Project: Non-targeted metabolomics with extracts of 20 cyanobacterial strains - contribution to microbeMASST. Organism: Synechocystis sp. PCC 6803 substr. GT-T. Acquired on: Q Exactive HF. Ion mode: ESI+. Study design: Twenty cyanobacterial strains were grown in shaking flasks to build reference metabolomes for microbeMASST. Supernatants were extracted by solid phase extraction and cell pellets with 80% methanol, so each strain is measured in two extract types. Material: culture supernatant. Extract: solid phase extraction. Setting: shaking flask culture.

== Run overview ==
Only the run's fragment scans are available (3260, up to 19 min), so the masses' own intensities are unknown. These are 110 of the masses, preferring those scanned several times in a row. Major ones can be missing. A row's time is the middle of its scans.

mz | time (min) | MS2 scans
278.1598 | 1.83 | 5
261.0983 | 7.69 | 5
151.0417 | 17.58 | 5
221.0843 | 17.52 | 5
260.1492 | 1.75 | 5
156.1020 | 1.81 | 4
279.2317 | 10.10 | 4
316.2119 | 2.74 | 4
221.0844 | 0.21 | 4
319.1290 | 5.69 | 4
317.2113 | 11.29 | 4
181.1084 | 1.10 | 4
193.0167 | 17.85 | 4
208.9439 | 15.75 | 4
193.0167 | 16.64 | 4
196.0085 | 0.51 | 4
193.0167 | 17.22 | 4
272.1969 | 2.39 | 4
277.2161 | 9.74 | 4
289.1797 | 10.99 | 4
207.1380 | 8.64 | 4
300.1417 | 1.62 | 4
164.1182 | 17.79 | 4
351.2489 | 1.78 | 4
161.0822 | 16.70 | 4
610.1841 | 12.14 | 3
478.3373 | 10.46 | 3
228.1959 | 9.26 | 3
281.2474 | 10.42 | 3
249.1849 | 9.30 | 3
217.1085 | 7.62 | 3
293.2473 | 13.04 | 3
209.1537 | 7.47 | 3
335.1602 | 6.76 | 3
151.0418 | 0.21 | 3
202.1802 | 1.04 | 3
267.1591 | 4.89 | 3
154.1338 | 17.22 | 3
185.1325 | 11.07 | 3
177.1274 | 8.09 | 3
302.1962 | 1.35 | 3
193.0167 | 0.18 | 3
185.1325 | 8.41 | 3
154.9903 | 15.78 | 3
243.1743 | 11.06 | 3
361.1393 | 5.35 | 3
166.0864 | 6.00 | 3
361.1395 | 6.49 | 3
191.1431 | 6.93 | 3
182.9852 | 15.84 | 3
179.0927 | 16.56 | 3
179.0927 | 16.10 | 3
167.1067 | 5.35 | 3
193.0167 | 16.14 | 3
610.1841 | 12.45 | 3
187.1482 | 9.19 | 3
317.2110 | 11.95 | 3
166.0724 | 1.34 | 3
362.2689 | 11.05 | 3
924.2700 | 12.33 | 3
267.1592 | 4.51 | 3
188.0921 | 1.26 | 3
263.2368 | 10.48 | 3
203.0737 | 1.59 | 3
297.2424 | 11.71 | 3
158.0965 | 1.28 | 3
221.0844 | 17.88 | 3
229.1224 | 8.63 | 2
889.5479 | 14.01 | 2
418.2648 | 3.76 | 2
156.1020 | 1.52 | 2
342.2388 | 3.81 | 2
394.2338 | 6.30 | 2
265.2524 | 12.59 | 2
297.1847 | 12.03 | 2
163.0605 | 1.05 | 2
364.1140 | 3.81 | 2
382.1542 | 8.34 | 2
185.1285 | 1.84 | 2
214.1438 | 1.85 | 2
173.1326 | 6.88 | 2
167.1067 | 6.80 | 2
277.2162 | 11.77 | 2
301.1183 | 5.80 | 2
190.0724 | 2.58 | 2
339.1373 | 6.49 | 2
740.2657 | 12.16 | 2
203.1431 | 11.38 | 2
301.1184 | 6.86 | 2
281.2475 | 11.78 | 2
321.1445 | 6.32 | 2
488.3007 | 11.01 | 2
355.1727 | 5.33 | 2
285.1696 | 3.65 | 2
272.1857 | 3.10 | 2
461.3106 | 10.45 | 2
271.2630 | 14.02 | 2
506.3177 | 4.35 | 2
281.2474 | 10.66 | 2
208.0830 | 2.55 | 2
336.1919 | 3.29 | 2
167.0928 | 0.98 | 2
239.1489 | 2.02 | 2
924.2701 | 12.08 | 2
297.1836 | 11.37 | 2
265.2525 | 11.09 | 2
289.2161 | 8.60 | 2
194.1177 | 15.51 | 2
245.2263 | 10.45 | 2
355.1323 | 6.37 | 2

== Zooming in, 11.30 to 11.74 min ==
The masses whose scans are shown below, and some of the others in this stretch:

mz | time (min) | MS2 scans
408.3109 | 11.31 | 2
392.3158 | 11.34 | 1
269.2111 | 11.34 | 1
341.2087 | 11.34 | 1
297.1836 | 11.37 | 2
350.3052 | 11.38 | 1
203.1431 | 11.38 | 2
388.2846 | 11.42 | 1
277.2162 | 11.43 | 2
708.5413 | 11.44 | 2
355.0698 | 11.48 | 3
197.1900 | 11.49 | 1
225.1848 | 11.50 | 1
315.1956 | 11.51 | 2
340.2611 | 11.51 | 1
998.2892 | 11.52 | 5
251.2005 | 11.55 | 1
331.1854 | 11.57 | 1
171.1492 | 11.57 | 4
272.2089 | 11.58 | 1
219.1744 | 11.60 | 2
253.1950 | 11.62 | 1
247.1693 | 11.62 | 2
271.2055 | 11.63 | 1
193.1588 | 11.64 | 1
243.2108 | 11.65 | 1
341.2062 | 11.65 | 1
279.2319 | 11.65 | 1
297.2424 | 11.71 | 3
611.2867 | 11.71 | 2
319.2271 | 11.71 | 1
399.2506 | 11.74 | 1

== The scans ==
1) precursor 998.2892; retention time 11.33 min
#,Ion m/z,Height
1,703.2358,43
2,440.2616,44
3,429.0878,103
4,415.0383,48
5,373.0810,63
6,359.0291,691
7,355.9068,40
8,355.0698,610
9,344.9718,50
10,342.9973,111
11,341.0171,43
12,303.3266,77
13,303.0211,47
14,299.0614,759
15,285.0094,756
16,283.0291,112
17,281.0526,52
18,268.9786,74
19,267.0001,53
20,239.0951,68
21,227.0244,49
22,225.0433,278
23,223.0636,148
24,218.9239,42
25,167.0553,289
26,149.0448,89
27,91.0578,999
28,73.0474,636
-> Reads as siloxane background ion.

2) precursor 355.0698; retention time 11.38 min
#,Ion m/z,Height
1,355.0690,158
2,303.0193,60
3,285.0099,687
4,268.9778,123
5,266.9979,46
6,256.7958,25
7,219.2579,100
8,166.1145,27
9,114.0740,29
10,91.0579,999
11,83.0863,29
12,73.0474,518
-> Reads as siloxane background ion.

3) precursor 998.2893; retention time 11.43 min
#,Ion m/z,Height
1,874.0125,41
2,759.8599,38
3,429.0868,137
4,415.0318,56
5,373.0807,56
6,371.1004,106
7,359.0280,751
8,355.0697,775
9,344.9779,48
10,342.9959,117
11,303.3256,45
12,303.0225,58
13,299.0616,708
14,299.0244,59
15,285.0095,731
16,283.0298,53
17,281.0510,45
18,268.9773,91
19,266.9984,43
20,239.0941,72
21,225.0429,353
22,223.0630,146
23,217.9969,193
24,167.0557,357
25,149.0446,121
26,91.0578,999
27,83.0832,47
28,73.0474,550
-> Reads as siloxane background ion.

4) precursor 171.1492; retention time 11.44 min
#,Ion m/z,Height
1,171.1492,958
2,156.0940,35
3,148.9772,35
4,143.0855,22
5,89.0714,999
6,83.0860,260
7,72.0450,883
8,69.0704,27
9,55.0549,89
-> Likely formula C9H18N2O ([M+H]+, ion C9H19N2O+).
Structure candidates for C9H18N2O [M+H]+, most likely first: 3-Cyclohexyl-1,1-dimethylurea, CN(C)C(=O)NC1CCCCC1 28% | none of these 72%
Peak assignments: 55.0549 C4H7+ loss of C5H12N2O | 72.0450 C3H6NO+ loss of C6H13N | 83.0860 C6H11+ loss of C3H8N2O | 89.0714 C3H9N2O+ loss of C6H10 | 171.1492 C9H19N2O+ precursor

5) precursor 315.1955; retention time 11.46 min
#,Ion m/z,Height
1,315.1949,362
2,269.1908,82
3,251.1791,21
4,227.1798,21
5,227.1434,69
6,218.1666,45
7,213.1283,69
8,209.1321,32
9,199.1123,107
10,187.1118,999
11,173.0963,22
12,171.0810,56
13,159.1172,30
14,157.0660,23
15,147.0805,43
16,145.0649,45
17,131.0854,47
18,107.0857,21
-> [M+H]+, C20H26O3, C1CCC2(C)c3ccc(C(C)C)cc3C(=O)CC2C1(C)C(=O)O, 1,4a-dimethyl-9-oxo-7-propan-2-yl-3,4,10,10a-tetrahydro-2H-phenanthrene-1-carboxylic acid [level 2]. Belongs to Lipids and lipid-like molecules > Prenol lipids.
Peak assignments: 131.0854 C10H11+ loss of C10H16O3 | 145.0649 C10H9O+ loss of C10H18O2 | 147.0805 C10H11O+ loss of C10H16O2 | 171.0810 C12H11O+ loss of C8H16O2 | 173.0963 C12H13O+ loss of C8H14O2 | 187.1118 C13H15O+ loss of C7H12O2 | 199.1123 C14H15O+ loss of C6H12O2 | 209.1321 C16H17+ loss of C4H10O3 | 213.1283 C15H17O+ loss of C5H10O2 | 227.1434 C16H19O+ loss of C4H8O2 | 227.1798 C17H23+ loss of C3H4O3 | 251.1791 C19H23+ loss of CH2O2 + H2O | 269.1908 C19H25O+ loss of CH2O2 | 315.1949 C20H27O3+ precursor

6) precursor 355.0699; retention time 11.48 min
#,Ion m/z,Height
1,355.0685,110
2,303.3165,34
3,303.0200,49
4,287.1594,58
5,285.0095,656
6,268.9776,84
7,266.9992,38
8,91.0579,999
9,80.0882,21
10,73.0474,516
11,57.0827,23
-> Reads as siloxane background ion.

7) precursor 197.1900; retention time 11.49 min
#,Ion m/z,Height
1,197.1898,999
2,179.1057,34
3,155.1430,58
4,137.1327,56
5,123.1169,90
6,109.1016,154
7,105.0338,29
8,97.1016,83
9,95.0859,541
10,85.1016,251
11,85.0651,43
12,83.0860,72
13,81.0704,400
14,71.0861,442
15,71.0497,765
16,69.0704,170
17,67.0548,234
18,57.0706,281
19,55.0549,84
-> The ion is C13H25O+. Possibly formed in the source.
Peak assignments: 55.0549 C4H7+ loss of C9H18O | 57.0706 C4H9+ loss of C9H16O | 67.0548 C5H7+ loss of C8H18O | 69.0704 C5H9+ loss of C8H16O | 71.0497 C4H7O+ loss of C9H18 | 71.0861 C5H11+ loss of C8H14O | 81.0704 C6H9+ loss of C7H16O | 83.0860 C6H11+ loss of C7H14O | 85.0651 C5H9O+ loss of C8H16 | 85.1016 C6H13+ loss of C7H12O | 95.0859 C7H11+ loss of C6H14O | 97.1016 C7H13+ loss of C6H12O | 109.1016 C8H13+ loss of C5H12O | 123.1169 C9H15+ loss of C4H10O | 137.1327 C10H17+ loss of C3H8O | 155.1430 C10H19O+ loss of C3H6 | 197.1898 C13H25O+ precursor

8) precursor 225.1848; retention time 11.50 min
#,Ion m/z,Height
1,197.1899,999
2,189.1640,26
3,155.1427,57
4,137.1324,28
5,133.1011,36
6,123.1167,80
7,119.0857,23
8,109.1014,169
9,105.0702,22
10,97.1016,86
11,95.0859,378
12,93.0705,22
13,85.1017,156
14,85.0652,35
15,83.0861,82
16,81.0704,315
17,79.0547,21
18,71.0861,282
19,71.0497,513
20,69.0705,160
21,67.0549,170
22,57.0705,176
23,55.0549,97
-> The ion is C14H25O2+. Likely class: Fatty Acyls.
Peak assignments: 55.0549 C4H7+ loss of C10H18O2 | 57.0705 C4H9+ loss of C10H16O2 | 67.0549 C5H7+ loss of C9H18O2 | 69.0705 C5H9+ loss of C9H16O2 | 71.0497 C4H7O+ loss of C10H18O | 71.0861 C5H11+ loss of C9H14O2 | 81.0704 C6H9+ loss of C8H16O2 | 83.0861 C6H11+ loss of C8H14O2 | 85.1017 C6H13+ loss of C8H12O2 | 95.0859 C7H11+ loss of C7H14O2 | 97.1016 C7H13+ loss of C7H12O2 | 109.1014 C8H13+ loss of C6H12O2 | 123.1167 C9H15+ loss of C5H10O2 | 155.1427 C10H19O+ loss of C4H6O | 197.1899 C13H25O+ loss of CO

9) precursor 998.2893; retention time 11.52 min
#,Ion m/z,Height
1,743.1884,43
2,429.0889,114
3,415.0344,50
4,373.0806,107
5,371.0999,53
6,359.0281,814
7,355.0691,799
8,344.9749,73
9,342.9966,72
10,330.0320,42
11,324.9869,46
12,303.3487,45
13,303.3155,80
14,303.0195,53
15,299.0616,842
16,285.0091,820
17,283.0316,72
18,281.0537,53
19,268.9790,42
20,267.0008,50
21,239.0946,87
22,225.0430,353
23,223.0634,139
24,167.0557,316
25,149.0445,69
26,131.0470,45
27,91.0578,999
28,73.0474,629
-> Reads as siloxane background ion.

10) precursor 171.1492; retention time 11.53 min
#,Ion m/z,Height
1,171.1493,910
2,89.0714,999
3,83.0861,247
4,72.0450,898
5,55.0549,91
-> Likely formula C9H18N2O ([M+H]+, ion C9H19N2O+).
Structure candidates for C9H18N2O [M+H]+, most likely first: 3-Cyclohexyl-1,1-dimethylurea, CN(C)C(=O)NC1CCCCC1 28% | none of these 72%
Peak assignments: 55.0549 C4H7+ loss of C5H12N2O | 72.0450 C3H6NO+ loss of C6H13N | 83.0861 C6H11+ loss of C3H8N2O | 89.0714 C3H9N2O+ loss of C6H10 | 171.1493 C9H19N2O+ precursor

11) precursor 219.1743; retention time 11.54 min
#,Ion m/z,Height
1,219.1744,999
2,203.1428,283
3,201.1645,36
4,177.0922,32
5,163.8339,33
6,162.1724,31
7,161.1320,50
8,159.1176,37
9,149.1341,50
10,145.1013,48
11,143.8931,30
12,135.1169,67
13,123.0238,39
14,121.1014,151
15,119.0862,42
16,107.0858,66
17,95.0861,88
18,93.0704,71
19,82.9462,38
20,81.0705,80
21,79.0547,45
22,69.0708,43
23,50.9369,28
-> The ion is C15H23O+.
Structure candidates for C15H24O2 [M+H-H2O]+, most likely first: Geranyl tiglate, CC=C(C)C(=O)OCC=C(C)CCC=C(C)C 30% | 2,6-di-tert-butyl-4-methoxyphenol, COc1cc(C(C)(C)C)c(O)c(C(C)(C)C)c1 4% | 3,5-Di-tert-butyl-4-hydroxybenzyl alcohol, CC(C)(C)c1cc(CO)cc(C(C)(C)C)c1O 3% | none of these 63%
Peak assignments: 69.0708 C5H9+ loss of C10H14O | 79.0547 C6H7+ loss of C9H16O | 81.0705 C6H9+ loss of C9H14O | 93.0704 C7H9+ loss of C8H14O | 95.0861 C7H11+ loss of C8H12O | 107.0858 C8H11+ loss of C7H12O | 119.0862 C9H11+ loss of C6H12O | 121.1014 C9H13+ loss of C6H10O | 135.1169 C10H15+ loss of C5H8O | 145.1013 C11H13+ loss of C4H10O | 159.1176 C12H15+ loss of C3H8O | 161.1320 C12H17+ loss of C3H6O | 201.1645 C15H21+ loss of H2O | 203.1428 C14H19O+ loss of CH4 | 219.1744 C15H23O+ precursor

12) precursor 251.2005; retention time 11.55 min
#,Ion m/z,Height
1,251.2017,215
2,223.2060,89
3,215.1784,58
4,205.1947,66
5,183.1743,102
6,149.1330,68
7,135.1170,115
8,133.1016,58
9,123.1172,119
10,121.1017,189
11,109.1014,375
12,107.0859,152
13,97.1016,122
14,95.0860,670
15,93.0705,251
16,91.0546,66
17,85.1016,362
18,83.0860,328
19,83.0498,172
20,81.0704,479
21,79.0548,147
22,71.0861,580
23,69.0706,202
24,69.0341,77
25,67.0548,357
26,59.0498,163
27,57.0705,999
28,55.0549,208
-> The ion is C16H27O2+.
Peak assignments: 55.0549 C4H7+ loss of C12H20O2 | 57.0705 C4H9+ loss of C12H18O2 | 59.0498 C3H7O+ loss of C13H20O | 67.0548 C5H7+ loss of C11H20O2 | 69.0341 C4H5O+ loss of C12H22O | 69.0706 C5H9+ loss of C11H18O2 | 71.0861 C5H11+ loss of C11H16O2 | 79.0548 C6H7+ loss of C10H20O2 | 81.0704 C6H9+ loss of C10H18O2 | 83.0498 C5H7O+ loss of C11H20O | 83.0860 C6H11+ loss of C10H16O2 | 85.1016 C6H13+ loss of C10H14O2 | 91.0546 C7H7+ loss of C9H20O2 | 93.0705 C7H9+ loss of C9H18O2 | 95.0860 C7H11+ loss of C9H16O2 | 97.1016 C7H13+ loss of C9H14O2 | 107.0859 C8H11+ loss of C8H16O2 | 109.1014 C8H13+ loss of C8H14O2 | 121.1017 C9H13+ loss of C7H14O2 | 123.1172 C9H15+ loss of C7H12O2 | 133.1016 C10H13+ loss of C6H14O2 | 135.1170 C10H15+ loss of C6H12O2 | 149.1330 C11H17+ loss of C5H10O2 | 183.1743 C12H23O+ loss of C4H4O | 205.1947 C15H25+ loss of CH2O2 | 223.2060 C15H27O+ loss of CO | 251.2017 C16H27O2+ precursor

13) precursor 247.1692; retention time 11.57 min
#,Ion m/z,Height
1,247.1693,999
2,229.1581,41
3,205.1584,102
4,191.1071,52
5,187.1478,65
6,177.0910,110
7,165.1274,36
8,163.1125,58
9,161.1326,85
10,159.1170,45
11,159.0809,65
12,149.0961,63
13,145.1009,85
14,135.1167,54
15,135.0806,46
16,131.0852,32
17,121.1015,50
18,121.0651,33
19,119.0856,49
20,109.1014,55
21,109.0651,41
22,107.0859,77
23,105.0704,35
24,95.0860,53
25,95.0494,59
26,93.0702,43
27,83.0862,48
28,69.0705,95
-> The ion is C16H23O2+.
Peak assignments: 69.0705 C5H9+ loss of C11H14O2 | 83.0862 C6H11+ loss of C10H12O2 | 93.0702 C7H9+ loss of C9H14O2 | 95.0494 C6H7O+ loss of C10H16O | 95.0860 C7H11+ loss of C9H12O2 | 105.0704 C8H9+ loss of C8H14O2 | 107.0859 C8H11+ loss of C8H12O2 | 109.0651 C7H9O+ loss of C9H14O | 109.1014 C8H13+ loss of C8H10O2 | 119.0856 C9H11+ loss of C7H12O2 | 121.0651 C8H9O+ loss of C8H14O | 121.1015 C9H13+ loss of C7H10O2 | 131.0852 C10H11+ loss of C6H12O2 | 135.0806 C9H11O+ loss of C7H12O | 135.1167 C10H15+ loss of C6H8O2 | 145.1009 C11H13+ loss of C5H10O2 | 149.0961 C10H13O+ loss of C6H10O | 159.0809 C11H11O+ loss of C5H12O | 159.1170 C12H15+ loss of C4H8O2 | 161.1326 C12H17+ loss of C4H6O2 | 163.1125 C11H15O+ loss of C5H8O | 165.1274 C11H17O+ loss of C5H6O | 177.0910 C11H13O2+ loss of C5H10 | 187.1478 C14H19+ loss of C2H4O2 | 191.1071 C12H15O2+ loss of C4H8 | 205.1584 C14H21O+ loss of C2H2O | 247.1693 C16H23O2+ precursor

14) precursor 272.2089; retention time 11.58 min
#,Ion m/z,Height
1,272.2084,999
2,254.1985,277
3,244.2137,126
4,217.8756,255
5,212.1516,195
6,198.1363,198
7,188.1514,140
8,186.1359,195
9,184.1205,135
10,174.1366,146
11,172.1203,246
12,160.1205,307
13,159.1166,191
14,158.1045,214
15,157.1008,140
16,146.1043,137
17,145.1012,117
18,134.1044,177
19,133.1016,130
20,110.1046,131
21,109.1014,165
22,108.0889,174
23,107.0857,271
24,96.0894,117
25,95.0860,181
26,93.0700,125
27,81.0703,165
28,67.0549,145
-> The ion is C19H27O+. The selected precursor is its M+1 isotope peak.

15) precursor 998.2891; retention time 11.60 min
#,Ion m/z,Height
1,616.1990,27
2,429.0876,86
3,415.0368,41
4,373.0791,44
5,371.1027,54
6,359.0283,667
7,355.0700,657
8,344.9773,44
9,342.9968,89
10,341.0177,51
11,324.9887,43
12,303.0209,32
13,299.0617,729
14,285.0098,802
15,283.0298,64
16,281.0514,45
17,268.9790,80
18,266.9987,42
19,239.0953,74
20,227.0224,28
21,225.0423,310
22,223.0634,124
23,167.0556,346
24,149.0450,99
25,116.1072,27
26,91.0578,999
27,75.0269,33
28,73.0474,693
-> Reads as siloxane background ion.

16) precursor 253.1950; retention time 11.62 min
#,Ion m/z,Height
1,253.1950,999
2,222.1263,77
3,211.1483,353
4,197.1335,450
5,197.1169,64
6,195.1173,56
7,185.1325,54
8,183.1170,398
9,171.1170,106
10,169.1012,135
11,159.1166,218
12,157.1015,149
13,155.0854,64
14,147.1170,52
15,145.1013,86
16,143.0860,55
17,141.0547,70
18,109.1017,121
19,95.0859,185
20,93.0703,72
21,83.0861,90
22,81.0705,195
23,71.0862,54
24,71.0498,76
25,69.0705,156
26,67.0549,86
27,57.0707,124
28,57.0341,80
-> The ion is C19H25+.
Peak assignments: 57.0707 C4H9+ loss of C15H16 | 67.0549 C5H7+ loss of C14H18 | 69.0705 C5H9+ loss of C14H16 | 71.0862 C5H11+ loss of C14H14 | 81.0705 C6H9+ loss of C13H16 | 83.0861 C6H11+ loss of C13H14 | 93.0703 C7H9+ loss of C12H16 | 95.0859 C7H11+ loss of C12H14 | 109.1017 C8H13+ loss of C11H12 | 143.0860 C11H11+ loss of C8H14 | 145.1013 C11H13+ loss of C8H12 | 147.1170 C11H15+ loss of C8H10 | 155.0854 C12H11+ loss of C7H14 | 157.1015 C12H13+ loss of C7H12 | 159.1166 C12H15+ loss of C7H10 | 169.1012 C13H13+ loss of C6H12 | 171.1170 C13H15+ loss of C6H10 | 183.1170 C14H15+ loss of C5H10 | 185.1325 C14H17+ loss of C5H8 | 195.1173 C15H15+ loss of C4H10 | 197.1335 C15H17+ loss of C4H8 | 211.1483 C16H19+ loss of C3H6 | 253.1950 C19H25+ precursor

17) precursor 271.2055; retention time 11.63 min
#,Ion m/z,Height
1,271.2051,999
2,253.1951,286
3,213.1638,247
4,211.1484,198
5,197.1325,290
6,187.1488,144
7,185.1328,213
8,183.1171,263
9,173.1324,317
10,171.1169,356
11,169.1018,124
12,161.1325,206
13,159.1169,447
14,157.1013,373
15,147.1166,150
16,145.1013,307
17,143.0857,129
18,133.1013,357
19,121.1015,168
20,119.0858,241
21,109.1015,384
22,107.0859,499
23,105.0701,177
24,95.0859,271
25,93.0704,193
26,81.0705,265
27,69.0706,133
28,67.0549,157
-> The ion is C19H27O+.
Peak assignments: 67.0549 C5H7+ | 69.0706 C5H9+ | 81.0705 C6H9+ loss of C13H18O | 93.0704 C7H9+ loss of C12H18O | 95.0859 C7H11+ loss of C12H16O | 105.0701 C8H9+ loss of C11H18O | 107.0859 C8H11+ loss of C11H16O | 109.1015 C8H13+ loss of C11H14O | 119.0858 C9H11+ loss of C10H16O | 121.1015 C9H13+ loss of C10H14O | 133.1013 C10H13+ loss of C9H14O | 143.0857 C11H11+ loss of C8H16O | 145.1013 C11H13+ loss of C8H14O | 147.1166 C11H15+ loss of C8H12O | 157.1013 C12H13+ loss of C7H14O | 159.1169 C12H15+ loss of C7H12O | 161.1325 C12H17+ loss of C7H10O | 169.1018 C13H13+ loss of C6H14O | 171.1169 C13H15+ loss of C6H12O | 173.1324 C13H17+ loss of C6H10O | 183.1171 C14H15+ loss of C5H12O | 185.1328 C14H17+ loss of C5H10O | 187.1488 C14H19+ loss of C5H8O | 197.1325 C15H17+ loss of C4H10O | 211.1484 C16H19+ loss of C3H8O | 213.1638 C16H21+ loss of C3H6O | 253.1951 C19H25+ loss of H2O | 271.2051 C19H27O+ precursor

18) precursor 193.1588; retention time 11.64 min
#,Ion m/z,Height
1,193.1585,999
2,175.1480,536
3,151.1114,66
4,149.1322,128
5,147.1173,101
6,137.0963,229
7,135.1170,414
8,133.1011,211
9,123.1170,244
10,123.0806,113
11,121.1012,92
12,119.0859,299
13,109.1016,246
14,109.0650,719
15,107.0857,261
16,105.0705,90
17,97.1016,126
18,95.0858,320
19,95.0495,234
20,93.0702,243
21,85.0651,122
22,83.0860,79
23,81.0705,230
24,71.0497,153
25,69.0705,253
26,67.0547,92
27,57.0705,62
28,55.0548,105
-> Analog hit: 12-Hydroxy lauric acid | O=C(O)CCCCCCCCCCCO | [M+H-2H2O]+ | delta +12.0000 | +C. Ion formula C13H21O+. The link is tentative.
Peak assignments: 55.0548 C4H7+ loss of C9H14O | 57.0705 C4H9+ loss of C9H12O | 67.0547 C5H7+ loss of C8H14O | 69.0705 C5H9+ loss of C8H12O | 71.0497 C4H7O+ loss of C9H14 | 81.0705 C6H9+ loss of C7H12O | 83.0860 C6H11+ loss of C7H10O | 85.0651 C5H9O+ loss of C8H12 | 93.0702 C7H9+ loss of C6H12O | 95.0495 C6H7O+ loss of C7H14 | 95.0858 C7H11+ loss of C6H10O | 97.1016 C7H13+ loss of C6H8O | 105.0705 C8H9+ loss of C5H12O | 107.0857 C8H11+ loss of C5H10O | 109.0650 C7H9O+ loss of C6H12 | 109.1016 C8H13+ loss of C5H8O | 119.0859 C9H11+ loss of C4H10O | 121.1012 C9H13+ loss of C4H8O | 123.0806 C8H11O+ loss of C5H10 | 123.1170 C9H15+ loss of C4H6O | 133.1011 C10H13+ loss of C3H8O | 135.1170 C10H15+ loss of C3H6O | 137.0963 C9H13O+ loss of C4H8 | 147.1173 C11H15+ loss of C2H6O | 149.1322 C11H17+ loss of C2H4O | 151.1114 C10H15O+ loss of C3H6 | 175.1480 C13H19+ loss of H2O | 193.1585 C13H21O+ precursor

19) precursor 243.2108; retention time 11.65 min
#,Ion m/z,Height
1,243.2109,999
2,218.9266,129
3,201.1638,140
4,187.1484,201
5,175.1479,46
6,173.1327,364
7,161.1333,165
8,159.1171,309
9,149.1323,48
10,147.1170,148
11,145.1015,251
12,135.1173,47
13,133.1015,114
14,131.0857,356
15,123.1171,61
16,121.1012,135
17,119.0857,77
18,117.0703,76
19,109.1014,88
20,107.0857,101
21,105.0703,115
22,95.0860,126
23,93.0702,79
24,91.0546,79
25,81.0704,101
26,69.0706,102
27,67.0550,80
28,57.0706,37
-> The ion is C18H27+.
Structure candidates for C18H28O [M+H-H2O]+, most likely first: CCC=CCC=CCC=CC=CC(O)CC=CCC (in silico) 4% | CCC=CCC=CC=CC(O)CC=CCC=CCC (in silico) 3% | CCC=CCC=CCC=CCC=CC=CC(O)CC (in silico) 3% | none of these 90%
Peak assignments: 57.0706 C4H9+ loss of C14H18 | 67.0550 C5H7+ loss of C13H20 | 69.0706 C5H9+ loss of C13H18 | 81.0704 C6H9+ loss of C12H18 | 91.0546 C7H7+ loss of C11H20 | 93.0702 C7H9+ loss of C11H18 | 95.0860 C7H11+ loss of C11H16 | 105.0703 C8H9+ loss of C10H18 | 107.0857 C8H11+ loss of C10H16 | 109.1014 C8H13+ loss of C10H14 | 117.0703 C9H9+ loss of C9H18 | 119.0857 C9H11+ loss of C9H16 | 121.1012 C9H13+ loss of C9H14 | 123.1171 C9H15+ loss of C9H12 | 131.0857 C10H11+ loss of C8H16 | 133.1015 C10H13+ loss of C8H14 | 135.1173 C10H15+ loss of C8H12 | 145.1015 C11H13+ loss of C7H14 | 147.1170 C11H15+ loss of C7H12 | 149.1323 C11H17+ loss of C7H10 | 159.1171 C12H15+ loss of C6H12 | 161.1333 C12H17+ loss of C6H10 | 173.1327 C13H17+ loss of C5H10 | 175.1479 C13H19+ loss of C5H8 | 187.1484 C14H19+ loss of C4H8 | 201.1638 C15H21+ loss of C3H6 | 243.2109 C18H27+ precursor

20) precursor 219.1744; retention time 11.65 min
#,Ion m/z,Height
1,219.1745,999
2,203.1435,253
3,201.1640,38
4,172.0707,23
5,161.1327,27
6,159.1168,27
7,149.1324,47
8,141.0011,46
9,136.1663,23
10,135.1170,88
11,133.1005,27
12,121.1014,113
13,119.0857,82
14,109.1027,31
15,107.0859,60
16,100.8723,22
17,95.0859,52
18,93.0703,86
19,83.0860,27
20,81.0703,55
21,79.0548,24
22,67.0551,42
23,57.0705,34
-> The ion is C15H23O+.
Structure candidates, most likely first: Geranyl tiglate, CC=C(C)C(=O)OCC=C(C)CCC=C(C)C as [M+H-H2O]+ 6% | 3,5-Di-tert-butyl-4-hydroxybenzyl alcohol, CC(C)(C)c1cc(CO)cc(C(C)(C)C)c1O as [M+H-H2O]+ 4% | alpha-Sinensal, C=CC(C)=CCC=C(C)CCC=C(C)C=O as [M+H]+ 3% | none of these 87%
Peak assignments: 57.0705 C4H9+ loss of C11H14O | 67.0551 C5H7+ loss of C10H16O | 79.0548 C6H7+ loss of C9H16O | 81.0703 C6H9+ loss of C9H14O | 83.0860 C6H11+ loss of C9H12O | 93.0703 C7H9+ loss of C8H14O | 95.0859 C7H11+ loss of C8H12O | 107.0859 C8H11+ loss of C7H12O | 119.0857 C9H11+ loss of C6H12O | 121.1014 C9H13+ loss of C6H10O | 135.1170 C10H15+ loss of C5H8O | 149.1324 C11H17+ loss of C4H6O | 159.1168 C12H15+ loss of C3H8O | 161.1327 C12H17+ loss of C3H6O | 201.1640 C15H21+ loss of H2O | 203.1435 C14H19O+ loss of CH4 | 219.1745 C15H23O+ precursor

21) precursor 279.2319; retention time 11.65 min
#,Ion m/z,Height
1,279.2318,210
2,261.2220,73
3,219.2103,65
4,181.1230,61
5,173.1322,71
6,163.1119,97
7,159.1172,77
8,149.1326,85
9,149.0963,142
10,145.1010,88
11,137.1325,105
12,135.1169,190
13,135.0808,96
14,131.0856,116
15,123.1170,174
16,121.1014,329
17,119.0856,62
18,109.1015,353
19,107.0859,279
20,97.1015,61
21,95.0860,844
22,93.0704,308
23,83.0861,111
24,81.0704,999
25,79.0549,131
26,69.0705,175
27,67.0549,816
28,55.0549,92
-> The ion is C18H31O2+. Likely class: Fatty Acyls.
Peak assignments: 55.0549 C4H7+ | 67.0549 C5H7+ | 69.0705 C5H9+ | 79.0549 C6H7+ | 81.0704 C6H9+ loss of C12H22O2 | 83.0861 C6H11+ loss of C12H20O2 | 93.0704 C7H9+ loss of C11H22O2 | 95.0860 C7H11+ loss of C11H20O2 | 97.1015 C7H13+ loss of C11H18O2 | 107.0859 C8H11+ loss of C10H20O2 | 109.1015 C8H13+ loss of C10H18O2 | 119.0856 C9H11+ loss of C9H20O2 | 121.1014 C9H13+ loss of C9H18O2 | 123.1170 C9H15+ loss of C9H16O2 | 131.0856 C10H11+ | 135.0808 C9H11O+ loss of C9H20O | 135.1169 C10H15+ loss of C8H16O2 | 137.1325 C10H17+ loss of C8H14O2 | 145.1010 C11H13+ | 149.0963 C10H13O+ loss of C8H18O | 149.1326 C11H17+ loss of C7H14O2 | 163.1119 C11H15O+ loss of C7H16O | 181.1230 C11H17O2+ loss of C7H14 | 219.2103 C16H27+ loss of C2H4O2 | 261.2220 C18H29O+ loss of H2O | 279.2318 C18H31O2+ precursor

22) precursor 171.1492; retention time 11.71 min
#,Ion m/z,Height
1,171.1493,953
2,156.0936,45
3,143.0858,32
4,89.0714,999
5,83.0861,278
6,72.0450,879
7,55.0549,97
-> Likely formula C9H18N2O ([M+H]+, ion C9H19N2O+).
Structure candidates for C9H18N2O [M+H]+, most likely first: 3-Cyclohexyl-1,1-dimethylurea, CN(C)C(=O)NC1CCCCC1 28% | none of these 72%
Peak assignments: 55.0549 C4H7+ loss of C5H12N2O | 72.0450 C3H6NO+ loss of C6H13N | 83.0861 C6H11+ loss of C3H8N2O | 89.0714 C3H9N2O+ loss of C6H10 | 171.1493 C9H19N2O+ precursor

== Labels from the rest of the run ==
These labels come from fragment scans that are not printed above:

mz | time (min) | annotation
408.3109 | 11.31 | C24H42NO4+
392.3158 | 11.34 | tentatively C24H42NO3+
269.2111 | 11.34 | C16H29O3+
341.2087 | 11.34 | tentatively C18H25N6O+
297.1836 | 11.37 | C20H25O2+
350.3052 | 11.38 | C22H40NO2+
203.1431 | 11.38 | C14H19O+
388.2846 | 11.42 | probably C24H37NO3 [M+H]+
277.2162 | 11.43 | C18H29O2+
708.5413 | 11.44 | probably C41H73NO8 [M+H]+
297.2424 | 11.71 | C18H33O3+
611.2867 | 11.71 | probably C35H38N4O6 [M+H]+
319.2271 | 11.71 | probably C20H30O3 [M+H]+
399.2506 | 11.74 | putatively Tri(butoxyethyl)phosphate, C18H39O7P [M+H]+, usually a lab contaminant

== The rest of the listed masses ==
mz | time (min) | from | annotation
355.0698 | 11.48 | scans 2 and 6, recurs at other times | probably a siloxane background ion (perhaps background, or a peak's tail)
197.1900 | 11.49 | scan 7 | C13H25O+
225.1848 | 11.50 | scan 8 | C14H25O2+
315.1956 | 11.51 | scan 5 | putatively 1,4a-dimethyl-9-oxo-7-propan-2-yl-3,4,10,10a-tetrahydro-2H-phenanthrene-1-carboxylic acid, C20H26O3 [M+H]+
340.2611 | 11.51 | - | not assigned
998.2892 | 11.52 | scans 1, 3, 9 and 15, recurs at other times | probably a siloxane background ion (perhaps background, or a peak's tail)
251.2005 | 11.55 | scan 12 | C16H27O2+
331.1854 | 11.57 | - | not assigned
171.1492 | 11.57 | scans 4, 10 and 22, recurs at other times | probably C9H18N2O [M+H]+ (perhaps background, or a peak's tail)
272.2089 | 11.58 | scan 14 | perhaps an isotope peak of C19H27O+
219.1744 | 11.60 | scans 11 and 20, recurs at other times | C15H23O+ (perhaps background, or a peak's tail)
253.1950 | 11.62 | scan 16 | C19H25+
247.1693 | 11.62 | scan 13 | C16H23O2+
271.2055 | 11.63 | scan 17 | C19H27O+
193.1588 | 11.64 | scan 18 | C13H21O+
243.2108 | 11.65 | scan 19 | C18H27+
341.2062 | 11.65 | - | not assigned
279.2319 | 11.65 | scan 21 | C18H31O2+